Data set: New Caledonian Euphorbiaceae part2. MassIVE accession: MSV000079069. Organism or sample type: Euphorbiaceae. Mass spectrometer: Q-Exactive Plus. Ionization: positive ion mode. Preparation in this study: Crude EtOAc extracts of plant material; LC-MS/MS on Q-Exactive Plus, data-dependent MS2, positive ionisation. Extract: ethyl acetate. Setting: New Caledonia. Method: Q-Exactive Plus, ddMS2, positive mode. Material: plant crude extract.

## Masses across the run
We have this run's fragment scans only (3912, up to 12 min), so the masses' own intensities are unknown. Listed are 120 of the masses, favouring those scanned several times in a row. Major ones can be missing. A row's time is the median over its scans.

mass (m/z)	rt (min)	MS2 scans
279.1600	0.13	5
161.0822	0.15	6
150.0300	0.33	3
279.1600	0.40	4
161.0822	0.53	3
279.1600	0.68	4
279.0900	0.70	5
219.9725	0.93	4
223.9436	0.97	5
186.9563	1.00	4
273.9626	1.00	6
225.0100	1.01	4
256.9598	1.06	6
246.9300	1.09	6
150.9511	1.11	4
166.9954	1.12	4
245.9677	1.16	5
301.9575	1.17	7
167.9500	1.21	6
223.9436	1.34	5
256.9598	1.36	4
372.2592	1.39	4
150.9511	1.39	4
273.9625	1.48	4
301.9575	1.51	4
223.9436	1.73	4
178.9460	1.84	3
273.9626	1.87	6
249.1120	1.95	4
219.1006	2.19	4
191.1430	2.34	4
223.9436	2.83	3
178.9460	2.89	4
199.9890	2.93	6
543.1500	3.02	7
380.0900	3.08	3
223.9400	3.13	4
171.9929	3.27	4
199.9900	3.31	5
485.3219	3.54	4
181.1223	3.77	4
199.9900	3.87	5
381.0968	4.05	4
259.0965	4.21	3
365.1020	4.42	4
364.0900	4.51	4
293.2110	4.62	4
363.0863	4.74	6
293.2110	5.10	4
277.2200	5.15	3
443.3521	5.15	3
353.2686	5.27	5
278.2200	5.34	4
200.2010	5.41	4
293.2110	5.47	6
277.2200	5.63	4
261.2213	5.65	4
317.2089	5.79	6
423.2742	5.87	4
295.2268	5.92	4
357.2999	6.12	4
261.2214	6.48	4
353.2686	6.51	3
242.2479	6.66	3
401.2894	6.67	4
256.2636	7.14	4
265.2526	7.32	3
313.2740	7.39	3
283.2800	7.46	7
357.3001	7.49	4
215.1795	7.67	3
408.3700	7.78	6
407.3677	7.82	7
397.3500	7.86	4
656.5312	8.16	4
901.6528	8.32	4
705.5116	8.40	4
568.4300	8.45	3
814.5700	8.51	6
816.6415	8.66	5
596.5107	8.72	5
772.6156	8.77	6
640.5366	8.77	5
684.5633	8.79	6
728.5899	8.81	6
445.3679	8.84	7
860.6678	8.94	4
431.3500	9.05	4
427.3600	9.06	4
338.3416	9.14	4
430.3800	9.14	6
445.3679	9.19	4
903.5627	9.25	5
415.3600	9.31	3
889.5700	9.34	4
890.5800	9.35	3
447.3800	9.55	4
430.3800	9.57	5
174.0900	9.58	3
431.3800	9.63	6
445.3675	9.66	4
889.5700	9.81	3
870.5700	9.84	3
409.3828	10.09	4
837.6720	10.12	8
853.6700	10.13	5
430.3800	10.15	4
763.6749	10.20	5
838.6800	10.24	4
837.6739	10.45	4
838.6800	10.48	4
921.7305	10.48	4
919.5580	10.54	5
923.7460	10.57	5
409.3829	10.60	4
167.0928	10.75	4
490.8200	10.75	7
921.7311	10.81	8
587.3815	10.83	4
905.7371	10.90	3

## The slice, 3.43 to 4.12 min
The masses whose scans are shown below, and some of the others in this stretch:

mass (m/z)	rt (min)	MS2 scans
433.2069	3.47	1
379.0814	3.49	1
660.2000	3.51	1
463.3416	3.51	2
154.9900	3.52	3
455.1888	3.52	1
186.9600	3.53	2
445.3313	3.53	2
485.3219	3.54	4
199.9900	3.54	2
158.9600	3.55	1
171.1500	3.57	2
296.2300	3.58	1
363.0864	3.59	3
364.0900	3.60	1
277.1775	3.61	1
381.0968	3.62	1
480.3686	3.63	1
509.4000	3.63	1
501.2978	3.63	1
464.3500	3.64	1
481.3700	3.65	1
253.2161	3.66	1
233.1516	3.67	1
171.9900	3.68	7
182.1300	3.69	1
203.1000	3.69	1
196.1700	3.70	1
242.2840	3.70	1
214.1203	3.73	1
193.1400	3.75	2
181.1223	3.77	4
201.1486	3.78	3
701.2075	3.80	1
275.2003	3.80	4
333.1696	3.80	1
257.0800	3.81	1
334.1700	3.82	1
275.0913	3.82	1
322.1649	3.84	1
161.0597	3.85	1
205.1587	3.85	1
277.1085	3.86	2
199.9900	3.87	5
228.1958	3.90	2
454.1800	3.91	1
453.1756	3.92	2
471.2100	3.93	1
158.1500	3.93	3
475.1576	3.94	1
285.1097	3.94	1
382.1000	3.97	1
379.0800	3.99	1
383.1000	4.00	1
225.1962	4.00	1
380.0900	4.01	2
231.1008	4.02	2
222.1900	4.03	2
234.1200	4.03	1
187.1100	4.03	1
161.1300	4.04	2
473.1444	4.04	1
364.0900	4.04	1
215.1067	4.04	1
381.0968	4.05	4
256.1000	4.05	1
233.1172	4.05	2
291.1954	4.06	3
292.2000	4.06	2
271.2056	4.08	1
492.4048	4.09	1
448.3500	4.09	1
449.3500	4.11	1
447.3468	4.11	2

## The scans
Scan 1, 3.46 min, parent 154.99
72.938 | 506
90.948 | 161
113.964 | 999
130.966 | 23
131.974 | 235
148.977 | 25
Reads as inorganic or metal-containing ion. Estimated probability 0.80.

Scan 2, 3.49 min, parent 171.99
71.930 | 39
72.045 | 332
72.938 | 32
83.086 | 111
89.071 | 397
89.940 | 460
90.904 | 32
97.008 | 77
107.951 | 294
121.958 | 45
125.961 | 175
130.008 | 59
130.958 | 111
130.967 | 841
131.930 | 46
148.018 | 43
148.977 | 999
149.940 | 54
Reads as inorganic or metal-containing ion. Estimated probability 0.80.

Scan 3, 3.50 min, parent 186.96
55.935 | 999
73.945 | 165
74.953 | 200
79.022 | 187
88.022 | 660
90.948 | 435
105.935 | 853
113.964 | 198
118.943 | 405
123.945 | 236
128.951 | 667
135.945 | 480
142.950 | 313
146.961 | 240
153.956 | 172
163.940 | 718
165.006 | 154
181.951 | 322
Reads as inorganic or metal-containing ion. Estimated probability 0.80.

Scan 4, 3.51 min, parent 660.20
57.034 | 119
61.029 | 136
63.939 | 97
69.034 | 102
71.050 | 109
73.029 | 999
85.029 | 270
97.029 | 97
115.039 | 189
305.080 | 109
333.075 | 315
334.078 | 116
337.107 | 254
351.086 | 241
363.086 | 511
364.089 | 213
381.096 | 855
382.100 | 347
C32H35O15+; most likely C32H34O15 as [M+H]+. No structure assigned. What was isolated is the M+1 isotope of that ion. Estimated probability 0.89.

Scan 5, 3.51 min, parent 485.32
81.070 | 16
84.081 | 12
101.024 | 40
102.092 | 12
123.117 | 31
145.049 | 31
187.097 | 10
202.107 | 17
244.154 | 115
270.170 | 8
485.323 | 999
Fragments with one fitting formula: 123.117 C9H15+, 102.092 C5H12NO+, 101.024 C4H5O3+, 84.081 C5H10N+, 81.070 C6H9+.

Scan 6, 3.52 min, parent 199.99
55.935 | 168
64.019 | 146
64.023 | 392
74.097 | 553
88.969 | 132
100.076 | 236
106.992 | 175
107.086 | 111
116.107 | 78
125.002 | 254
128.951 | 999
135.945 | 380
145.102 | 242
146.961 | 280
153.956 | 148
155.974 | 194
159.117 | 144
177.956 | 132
Likely iron adduct ion: FeC4H13O3Cl+. Estimated probability 0.94.

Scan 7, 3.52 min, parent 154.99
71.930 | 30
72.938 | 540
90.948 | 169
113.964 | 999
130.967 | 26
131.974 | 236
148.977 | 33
Reads as inorganic or metal-containing ion. Estimated probability 0.80.

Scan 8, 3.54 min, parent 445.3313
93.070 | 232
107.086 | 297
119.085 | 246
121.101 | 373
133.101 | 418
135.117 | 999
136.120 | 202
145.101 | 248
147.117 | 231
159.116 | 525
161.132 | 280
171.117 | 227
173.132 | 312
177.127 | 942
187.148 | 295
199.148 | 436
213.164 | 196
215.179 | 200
Fragments with one fitting formula: 173.132 C13H17+, 171.117 C13H15+, 147.117 C11H15+, 145.101 C11H13+, 135.117 C10H15+, 119.085 C9H11+, 107.086 C8H11+, 93.070 C7H9+.

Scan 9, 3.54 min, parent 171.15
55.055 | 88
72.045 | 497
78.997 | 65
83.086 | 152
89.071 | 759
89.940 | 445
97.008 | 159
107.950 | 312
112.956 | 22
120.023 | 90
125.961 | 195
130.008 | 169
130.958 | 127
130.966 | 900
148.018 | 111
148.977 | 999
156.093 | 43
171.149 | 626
Fragments with one fitting formula: 89.071 C3H9N2O+, 83.086 C6H11+, 72.045 C3H6NO+.

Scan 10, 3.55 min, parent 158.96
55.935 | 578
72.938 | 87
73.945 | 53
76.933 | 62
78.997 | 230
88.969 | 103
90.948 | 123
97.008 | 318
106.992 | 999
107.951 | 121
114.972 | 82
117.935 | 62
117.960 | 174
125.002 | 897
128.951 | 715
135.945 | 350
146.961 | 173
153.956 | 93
Reads as inorganic or metal-containing ion. Estimated probability 0.80.

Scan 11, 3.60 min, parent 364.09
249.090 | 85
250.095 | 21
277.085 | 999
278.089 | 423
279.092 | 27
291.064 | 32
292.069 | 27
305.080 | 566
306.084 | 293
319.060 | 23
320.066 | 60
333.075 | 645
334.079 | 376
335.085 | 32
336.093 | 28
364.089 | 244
Ion formula C21H15O6+; adduct and structure open. What was isolated is the M+1 isotope of that ion.

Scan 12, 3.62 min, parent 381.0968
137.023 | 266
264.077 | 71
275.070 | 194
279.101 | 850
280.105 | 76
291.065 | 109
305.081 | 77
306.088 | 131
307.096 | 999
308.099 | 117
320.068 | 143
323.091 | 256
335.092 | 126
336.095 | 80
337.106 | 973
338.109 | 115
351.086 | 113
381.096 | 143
Fragments with one fitting formula: 137.023 C7H5O3+.

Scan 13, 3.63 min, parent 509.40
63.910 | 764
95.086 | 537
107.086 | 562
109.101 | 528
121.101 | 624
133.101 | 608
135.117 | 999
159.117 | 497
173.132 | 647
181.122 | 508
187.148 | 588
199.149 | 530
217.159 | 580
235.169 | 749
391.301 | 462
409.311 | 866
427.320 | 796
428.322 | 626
Fragments with one fitting formula: 173.132 C13H17+, 159.117 C12H15+, 135.117 C10H15+, 133.101 C10H13+, 109.101 C8H13+, 107.086 C8H11+, 95.086 C7H11+.

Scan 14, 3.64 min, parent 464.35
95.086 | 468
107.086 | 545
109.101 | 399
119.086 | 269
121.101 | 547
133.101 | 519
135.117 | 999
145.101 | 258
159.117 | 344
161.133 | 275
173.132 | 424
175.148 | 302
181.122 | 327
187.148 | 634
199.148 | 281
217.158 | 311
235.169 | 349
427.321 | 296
Fragments with one fitting formula: 173.132 C13H17+, 161.133 C12H17+, 159.117 C12H15+, 145.101 C11H13+, 135.117 C10H15+, 133.101 C10H13+, 119.086 C9H11+, 109.101 C8H13+, 107.086 C8H11+, 95.086 C7H11+.

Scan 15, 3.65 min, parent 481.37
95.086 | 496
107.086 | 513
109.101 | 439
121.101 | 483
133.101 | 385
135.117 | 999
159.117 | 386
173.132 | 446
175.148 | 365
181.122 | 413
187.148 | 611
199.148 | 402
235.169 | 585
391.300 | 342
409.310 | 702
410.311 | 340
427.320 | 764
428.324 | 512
Tentative composition C28H50NO5+. What was isolated is the M+1 isotope of that ion. Estimated probability 0.53.

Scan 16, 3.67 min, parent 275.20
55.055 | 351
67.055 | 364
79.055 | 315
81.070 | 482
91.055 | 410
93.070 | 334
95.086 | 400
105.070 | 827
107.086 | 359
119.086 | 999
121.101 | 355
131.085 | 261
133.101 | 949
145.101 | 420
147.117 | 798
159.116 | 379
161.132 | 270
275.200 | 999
FA 18:4;O, C18H28O3, [M+H-H2O]+ (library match).
Peak assignments: m/z 275.200 C18H27O2+ precursor; m/z 161.132 C12H17+ (loss of C6H10O2); m/z 159.116 C12H15+ (loss of C6H12O2); m/z 147.117 C11H15+ (loss of C7H12O2); m/z 145.101 C11H13+ (loss of C7H14O2); m/z 133.101 C10H13+ (loss of C8H14O2); m/z 131.085 C10H11+ (loss of C8H16O2); m/z 119.086 C9H11+ (loss of C9H16O2); m/z 107.086 C8H11+ (loss of C10H16O2); m/z 105.070 C8H9+ (loss of C10H18O2); m/z 95.086 C7H11+ (loss of C11H16O2); m/z 93.070 C7H9+ (loss of C11H18O2); m/z 91.055 C7H7+ (loss of C11H20O2); m/z 81.070 C6H9+ (loss of C12H18O2); m/z 79.055 C6H7+ (loss of C12H20O2); m/z 67.055 C5H7+; m/z 55.055 C4H7+

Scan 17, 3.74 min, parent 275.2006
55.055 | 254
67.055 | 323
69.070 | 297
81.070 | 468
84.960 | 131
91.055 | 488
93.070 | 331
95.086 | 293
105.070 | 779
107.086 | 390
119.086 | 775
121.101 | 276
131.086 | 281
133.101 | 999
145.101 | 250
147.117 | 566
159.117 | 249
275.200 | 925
C18H28O3, seen as [M+H-H2O]+: FA 18:4;O. Belongs to fatty acid.
Peak assignments: m/z 275.200 C18H27O2+ precursor; m/z 159.117 C12H15+ (loss of C6H12O2); m/z 147.117 C11H15+ (loss of C7H12O2); m/z 145.101 C11H13+ (loss of C7H14O2); m/z 133.101 C10H13+ (loss of C8H14O2); m/z 131.086 C10H11+ (loss of C8H16O2); m/z 119.086 C9H11+ (loss of C9H16O2); m/z 107.086 C8H11+ (loss of C10H16O2); m/z 105.070 C8H9+ (loss of C10H18O2); m/z 95.086 C7H11+ (loss of C11H16O2); m/z 93.070 C7H9+ (loss of C11H18O2); m/z 91.055 C7H7+ (loss of C11H20O2); m/z 81.070 C6H9+ (loss of C12H18O2); m/z 69.070 C5H9+; m/z 67.055 C5H7+; m/z 55.055 C4H7+

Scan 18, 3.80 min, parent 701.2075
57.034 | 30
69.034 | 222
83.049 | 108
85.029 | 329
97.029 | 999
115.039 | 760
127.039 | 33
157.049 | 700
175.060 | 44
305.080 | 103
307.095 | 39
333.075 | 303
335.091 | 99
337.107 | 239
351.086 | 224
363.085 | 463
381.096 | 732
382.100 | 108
Fragments with one fitting formula: 115.039 C5H7O3+, 97.029 C5H5O2+, 85.029 C4H5O2+, 83.049 C5H7O+, 69.034 C4H5O+.

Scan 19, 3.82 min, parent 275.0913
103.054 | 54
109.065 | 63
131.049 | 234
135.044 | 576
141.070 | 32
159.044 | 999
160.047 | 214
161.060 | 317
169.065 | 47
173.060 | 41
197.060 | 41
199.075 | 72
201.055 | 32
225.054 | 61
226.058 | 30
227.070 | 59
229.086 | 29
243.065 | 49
Level 3: C15H14O5 | [M+H]+ | methysticin or isomer | COC1=CC(=O)OC(C=Cc2ccc3c(c2)OCO3)C1.
Peak assignments: m/z 243.065 C14H11O4+ (loss of CH4O); m/z 229.086 C14H13O3+ (loss of CH2O2); m/z 227.070 C14H11O3+ (loss of CH4O2); m/z 225.054 C14H9O3+; m/z 201.055 C12H9O3+ (loss of C3H6O2); m/z 199.075 C13H11O2+ (loss of C2H4O3); m/z 197.060 C13H9O2+ (loss of C2H6O3); m/z 173.060 C11H9O2+ (loss of C4H6O3); m/z 169.065 C12H9O+ (loss of C3H6O4); m/z 159.044 C10H7O2+ (loss of C5H8O3); m/z 141.070 C11H9+ (loss of C4H6O5); m/z 135.044 C8H7O2+ (loss of C7H8O3); m/z 109.065 C7H9O+ (loss of C8H6O4); m/z 103.054 C8H7+ (loss of C7H8O5)

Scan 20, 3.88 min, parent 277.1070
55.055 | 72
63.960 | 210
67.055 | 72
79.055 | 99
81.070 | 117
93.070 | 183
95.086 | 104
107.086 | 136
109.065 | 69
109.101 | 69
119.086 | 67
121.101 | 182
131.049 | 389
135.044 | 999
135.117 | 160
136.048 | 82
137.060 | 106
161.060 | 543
C15H16O5, [M+H]+: 7,8-dihydromethysticin or an isomer (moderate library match). COC1=CC(=O)OC(CCc2ccc3c(c2)OCO3)C1. Compound class: Kavalactones.
Peak assignments: m/z 161.060 C10H9O2+ (loss of C5H8O3); m/z 137.060 C8H9O2+ (loss of C7H8O3); m/z 135.044 C8H7O2+ (loss of C7H10O3); m/z 131.049 C9H7O+ (loss of C6H10O4); m/z 109.065 C7H9O+ (loss of C8H8O4); m/z 79.055 C6H7+ (loss of C9H10O5)

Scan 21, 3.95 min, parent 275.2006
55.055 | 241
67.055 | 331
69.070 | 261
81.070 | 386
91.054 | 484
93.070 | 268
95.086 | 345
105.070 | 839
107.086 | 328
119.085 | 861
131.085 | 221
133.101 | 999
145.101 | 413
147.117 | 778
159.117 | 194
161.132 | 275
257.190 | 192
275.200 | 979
Lipid FA 18:4;O (C18H28O3, [M+H-H2O]+), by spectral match.
Peak assignments: m/z 275.200 C18H27O2+ precursor; m/z 257.190 C18H25O+ (loss of H2O); m/z 161.132 C12H17+ (loss of C6H10O2); m/z 159.117 C12H15+ (loss of C6H12O2); m/z 147.117 C11H15+ (loss of C7H12O2); m/z 145.101 C11H13+ (loss of C7H14O2); m/z 133.101 C10H13+ (loss of C8H14O2); m/z 131.085 C10H11+ (loss of C8H16O2); m/z 119.085 C9H11+ (loss of C9H16O2); m/z 107.086 C8H11+ (loss of C10H16O2); m/z 105.070 C8H9+ (loss of C10H18O2); m/z 95.086 C7H11+ (loss of C11H16O2); m/z 93.070 C7H9+ (loss of C11H18O2); m/z 91.054 C7H7+ (loss of C11H20O2); m/z 81.070 C6H9+ (loss of C12H18O2); m/z 69.070 C5H9+; m/z 67.055 C5H7+; m/z 55.055 C4H7+

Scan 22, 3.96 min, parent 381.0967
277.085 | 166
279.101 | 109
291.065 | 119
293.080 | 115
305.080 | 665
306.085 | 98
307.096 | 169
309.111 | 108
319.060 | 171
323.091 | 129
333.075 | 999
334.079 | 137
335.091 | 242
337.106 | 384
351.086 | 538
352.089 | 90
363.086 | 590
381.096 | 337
C21H16O7, seen as [M+H]+. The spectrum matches Diphyllin, C1OC(=O)c2c1c(O)c1cc(OC)c(OC)cc1c2-c1ccc2c(c1)OCO2 (MSI level 2). Class: Lignans, neolignans and related compounds > Arylnaphthalene lignans.
Peak assignments: m/z 381.096 C21H17O7+ precursor; m/z 363.086 C21H15O6+ (loss of H2O); m/z 351.086 C20H15O6+ (loss of CH2O); m/z 333.075 C20H13O5+ (loss of CH4O2); m/z 323.091 C19H15O5+ (loss of C2H2O2); m/z 319.060 C19H11O5+ (loss of C2H6O2); m/z 305.080 C19H13O4+ (loss of C2H4O3); m/z 293.080 C18H13O4+ (loss of C3H4O3)

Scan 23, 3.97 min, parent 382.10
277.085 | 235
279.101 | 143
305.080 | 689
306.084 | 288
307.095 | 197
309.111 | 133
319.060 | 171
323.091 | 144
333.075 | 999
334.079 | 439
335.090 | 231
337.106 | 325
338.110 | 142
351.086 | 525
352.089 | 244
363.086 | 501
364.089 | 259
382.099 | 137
C21H17O7+; most likely C21H16O7 as [M+H]+. No structure assigned. What was isolated is the M+1 isotope of that ion. Estimated probability 0.91.

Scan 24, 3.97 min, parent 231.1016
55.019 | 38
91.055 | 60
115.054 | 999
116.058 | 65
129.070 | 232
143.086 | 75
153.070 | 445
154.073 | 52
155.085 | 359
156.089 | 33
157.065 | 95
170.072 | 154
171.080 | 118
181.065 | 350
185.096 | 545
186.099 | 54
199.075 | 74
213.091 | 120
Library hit: Kawain; C14H14O3; [M+H]+; COC1=CC(=O)OC(C=Cc2ccccc2)C1. Belongs to Phenylpropanoids and polyketides > Kavalactones.
Peak assignments: m/z 213.091 C14H13O2+ (loss of H2O); m/z 199.075 C13H11O2+ (loss of CH4O); m/z 185.096 C13H13O+ (loss of CH2O2); m/z 181.065 C13H9O+; m/z 171.080 C12H11O+ (loss of C2H4O2); m/z 170.072 C12H10O+•; m/z 157.065 C11H9O+ (loss of C3H6O2); m/z 155.085 C12H11+ (loss of C2H4O3); m/z 153.070 C12H9+ (loss of C2H6O3); m/z 143.086 C11H11+ (loss of C3H4O3); m/z 129.070 C10H9+ (loss of C4H6O3); m/z 115.054 C9H7+ (loss of C5H8O3); m/z 91.055 C7H7+ benzyl/tropylium; m/z 55.019 C3H3O+ (loss of C11H12O2)

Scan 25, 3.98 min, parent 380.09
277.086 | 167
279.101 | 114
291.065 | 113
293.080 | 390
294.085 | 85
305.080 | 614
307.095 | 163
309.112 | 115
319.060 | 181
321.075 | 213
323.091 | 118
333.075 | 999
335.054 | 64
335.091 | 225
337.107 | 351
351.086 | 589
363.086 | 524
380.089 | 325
Reads as metal adduct ion. Estimated probability 0.62.

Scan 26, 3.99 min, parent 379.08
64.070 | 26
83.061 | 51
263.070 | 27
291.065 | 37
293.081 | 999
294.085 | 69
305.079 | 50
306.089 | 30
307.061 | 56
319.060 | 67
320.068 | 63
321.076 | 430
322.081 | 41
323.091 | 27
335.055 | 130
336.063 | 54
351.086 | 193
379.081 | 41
Fragments with one fitting formula: 83.061 C4H7N2+.

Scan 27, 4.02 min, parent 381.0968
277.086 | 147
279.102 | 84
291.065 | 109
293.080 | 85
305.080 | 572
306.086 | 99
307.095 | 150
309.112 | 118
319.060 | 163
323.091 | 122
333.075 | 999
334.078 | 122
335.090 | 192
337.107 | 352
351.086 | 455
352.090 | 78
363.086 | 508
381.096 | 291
Putatively Diphyllin (C21H16O7, [M+H]+): COc1cc2c(O)c3c(c(-c4ccc5c(c4)OCO5)c2cc1OC)C(=O)OC3. Compound class: Arylnaphthalene lignans.
Peak assignments: m/z 381.096 C21H17O7+ precursor; m/z 363.086 C21H15O6+ (loss of H2O); m/z 351.086 C20H15O6+ (loss of CH2O); m/z 337.107 C20H17O5+ (loss of CO2); m/z 333.075 C20H13O5+ (loss of CH4O2); m/z 323.091 C19H15O5+ (loss of C2H2O2); m/z 319.060 C19H11O5+ (loss of C2H6O2); m/z 309.112 C19H17O4+ (loss of C2O3); m/z 305.080 C19H13O4+ (loss of C2H4O3); m/z 291.065 C18H11O4+ (loss of C3H6O3); m/z 279.102 C18H15O3+ (loss of C3H2O4); m/z 277.086 C18H13O3+ (loss of C3H4O4)

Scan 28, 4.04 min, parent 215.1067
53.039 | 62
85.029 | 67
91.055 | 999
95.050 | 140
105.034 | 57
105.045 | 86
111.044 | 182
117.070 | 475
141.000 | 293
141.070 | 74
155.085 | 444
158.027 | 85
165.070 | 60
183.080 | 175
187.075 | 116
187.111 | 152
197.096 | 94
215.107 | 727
Dihydrokavain, C14H16O3, [M+H-H2O]+, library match (level 2). SMILES COC1=CC(=O)OC(CCc2ccccc2)C1. Compound class: Phenylpropanoids and polyketides / Kavalactones.
Peak assignments: m/z 215.107 C14H15O2+ precursor; m/z 197.096 C14H13O+ (loss of H2O); m/z 187.111 C13H15O+ (loss of CO); m/z 187.075 C12H11O2+ (loss of C2H4); m/z 183.080 C13H11O+ (loss of CH4O); m/z 165.070 C13H9+; m/z 155.085 C12H11+ (loss of C2H4O2); m/z 141.070 C11H9+ (loss of C3H6O2); m/z 117.070 C9H9+ (loss of C5H6O2); m/z 111.044 C6H7O2+ (loss of C8H8); m/z 105.034 C7H5O+ (loss of C7H10O); m/z 95.050 C6H7O+ (loss of C8H8O); m/z 91.055 C7H7+ benzyl/tropylium; m/z 85.029 C4H5O2+ (loss of C10H10)

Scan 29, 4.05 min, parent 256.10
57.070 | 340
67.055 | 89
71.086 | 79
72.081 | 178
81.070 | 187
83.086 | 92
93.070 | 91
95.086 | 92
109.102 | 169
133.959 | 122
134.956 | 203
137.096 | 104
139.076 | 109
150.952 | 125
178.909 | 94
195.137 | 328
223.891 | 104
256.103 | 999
Fragments with one fitting formula: 139.076 C8H11O2+, 137.096 C9H13O+, 109.102 C8H13+, 95.086 C7H11+, 93.070 C7H9+, 83.086 C6H11+, 81.070 C6H9+, 72.081 C4H10N+, 71.086 C5H11+, 67.055 C5H7+, 57.070 C4H9+.

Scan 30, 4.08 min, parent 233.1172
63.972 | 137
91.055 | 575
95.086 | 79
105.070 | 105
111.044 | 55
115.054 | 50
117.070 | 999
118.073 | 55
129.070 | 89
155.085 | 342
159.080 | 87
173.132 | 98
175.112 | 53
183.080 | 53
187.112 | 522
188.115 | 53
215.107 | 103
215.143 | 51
Comes out with scan 28, and together they fit one molecule, C14H16O3, as [M+H-H2O]+ there and [M+H]+ here. [M+H]+ of Dihydrokavain (C14H16O3); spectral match. COC1=CC(=O)OC(CCc2ccccc2)C1.
Peak assignments: m/z 215.107 C14H15O2+ (loss of H2O); m/z 187.112 C13H15O+ (loss of CH2O2); m/z 183.080 C13H11O+; m/z 175.112 C12H15O+ (loss of C2H2O2); m/z 159.080 C11H11O+ (loss of C3H6O2); m/z 155.085 C12H11+ (loss of C2H6O3); m/z 129.070 C10H9+ (loss of C4H8O3); m/z 117.070 C9H9+ (loss of C5H8O3); m/z 115.054 C9H7+ (loss of C5H10O3); m/z 111.044 C6H7O2+ (loss of C8H10O); m/z 105.070 C8H9+ (piece *CCc1ccccc1); m/z 95.086 C7H11+ (loss of C7H6O3); m/z 91.055 C7H7+ benzyl/tropylium

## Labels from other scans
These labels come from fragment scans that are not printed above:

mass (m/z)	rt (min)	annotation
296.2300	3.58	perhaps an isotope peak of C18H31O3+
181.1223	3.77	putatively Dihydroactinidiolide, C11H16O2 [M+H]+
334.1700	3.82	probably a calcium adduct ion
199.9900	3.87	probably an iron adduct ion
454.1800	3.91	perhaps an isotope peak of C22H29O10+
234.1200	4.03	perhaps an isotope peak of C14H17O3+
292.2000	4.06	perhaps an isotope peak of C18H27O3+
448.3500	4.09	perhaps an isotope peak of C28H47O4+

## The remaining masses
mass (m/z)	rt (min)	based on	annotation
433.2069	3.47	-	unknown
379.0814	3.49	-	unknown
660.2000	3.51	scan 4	perhaps an isotope peak of C32H35O15+
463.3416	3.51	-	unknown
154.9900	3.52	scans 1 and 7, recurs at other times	probably an inorganic or metal-containing ion (perhaps background, or a peak's tail)
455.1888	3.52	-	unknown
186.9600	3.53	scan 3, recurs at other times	probably an inorganic or metal-containing ion (perhaps background, or a peak's tail)
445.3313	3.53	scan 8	unknown
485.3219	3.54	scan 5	unknown
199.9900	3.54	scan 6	probably an iron adduct ion
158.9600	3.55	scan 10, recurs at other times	probably an inorganic or metal-containing ion (perhaps background, or a peak's tail)
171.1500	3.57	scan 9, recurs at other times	unknown (perhaps background, or a peak's tail)
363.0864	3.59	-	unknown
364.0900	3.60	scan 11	perhaps an isotope peak of C21H15O6+
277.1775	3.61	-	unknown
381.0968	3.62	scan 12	unknown
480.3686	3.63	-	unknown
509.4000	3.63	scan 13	unknown
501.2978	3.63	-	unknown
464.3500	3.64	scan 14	unknown
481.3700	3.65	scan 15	perhaps an isotope peak of C28H50NO5+
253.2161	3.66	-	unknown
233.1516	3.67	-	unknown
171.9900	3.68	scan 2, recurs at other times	probably an inorganic or metal-containing ion (perhaps background, or a peak's tail)
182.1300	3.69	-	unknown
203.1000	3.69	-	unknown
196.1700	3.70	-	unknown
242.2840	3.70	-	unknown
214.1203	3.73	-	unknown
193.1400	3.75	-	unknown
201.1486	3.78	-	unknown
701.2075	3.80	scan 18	unknown
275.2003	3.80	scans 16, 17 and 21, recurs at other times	putatively FA 18:4;O, C18H28O3 [M+H-H2O]+ (perhaps background, or a peak's tail)
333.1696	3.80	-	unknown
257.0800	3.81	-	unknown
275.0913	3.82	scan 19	tentatively methysticin or an isomer, C15H14O5 [M+H]+
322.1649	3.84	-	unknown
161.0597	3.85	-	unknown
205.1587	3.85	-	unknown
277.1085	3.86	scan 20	tentatively 7,8-dihydromethysticin or an isomer, C15H16O5 [M+H]+
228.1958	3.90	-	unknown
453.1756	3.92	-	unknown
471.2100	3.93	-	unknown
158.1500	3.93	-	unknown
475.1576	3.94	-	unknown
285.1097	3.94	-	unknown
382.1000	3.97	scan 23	perhaps an isotope peak of C21H17O7+
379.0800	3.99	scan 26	unknown
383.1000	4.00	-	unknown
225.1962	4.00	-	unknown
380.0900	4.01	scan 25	probably a metal adduct ion
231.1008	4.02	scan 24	putatively Kawain, C14H14O3 [M+H]+
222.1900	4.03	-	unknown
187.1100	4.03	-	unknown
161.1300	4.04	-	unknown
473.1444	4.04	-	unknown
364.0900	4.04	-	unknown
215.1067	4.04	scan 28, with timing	probably [M+H-H2O]+ of the molecule that gives 233.1172 (putatively Dihydrokavain)
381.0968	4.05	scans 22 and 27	putatively Diphyllin, C21H16O7 [M+H]+
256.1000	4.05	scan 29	unknown
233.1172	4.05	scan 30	putatively Dihydrokavain, C14H16O3 [M+H]+
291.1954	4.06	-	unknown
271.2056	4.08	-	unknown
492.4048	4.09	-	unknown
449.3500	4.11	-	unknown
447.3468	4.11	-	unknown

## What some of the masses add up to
- At 4.05 min, 2 masses probably come from one molecule, putatively Dihydrokavain (C14H16O3): 233.1172 [M+H]+ and 215.1067 [M+H-H2O]+.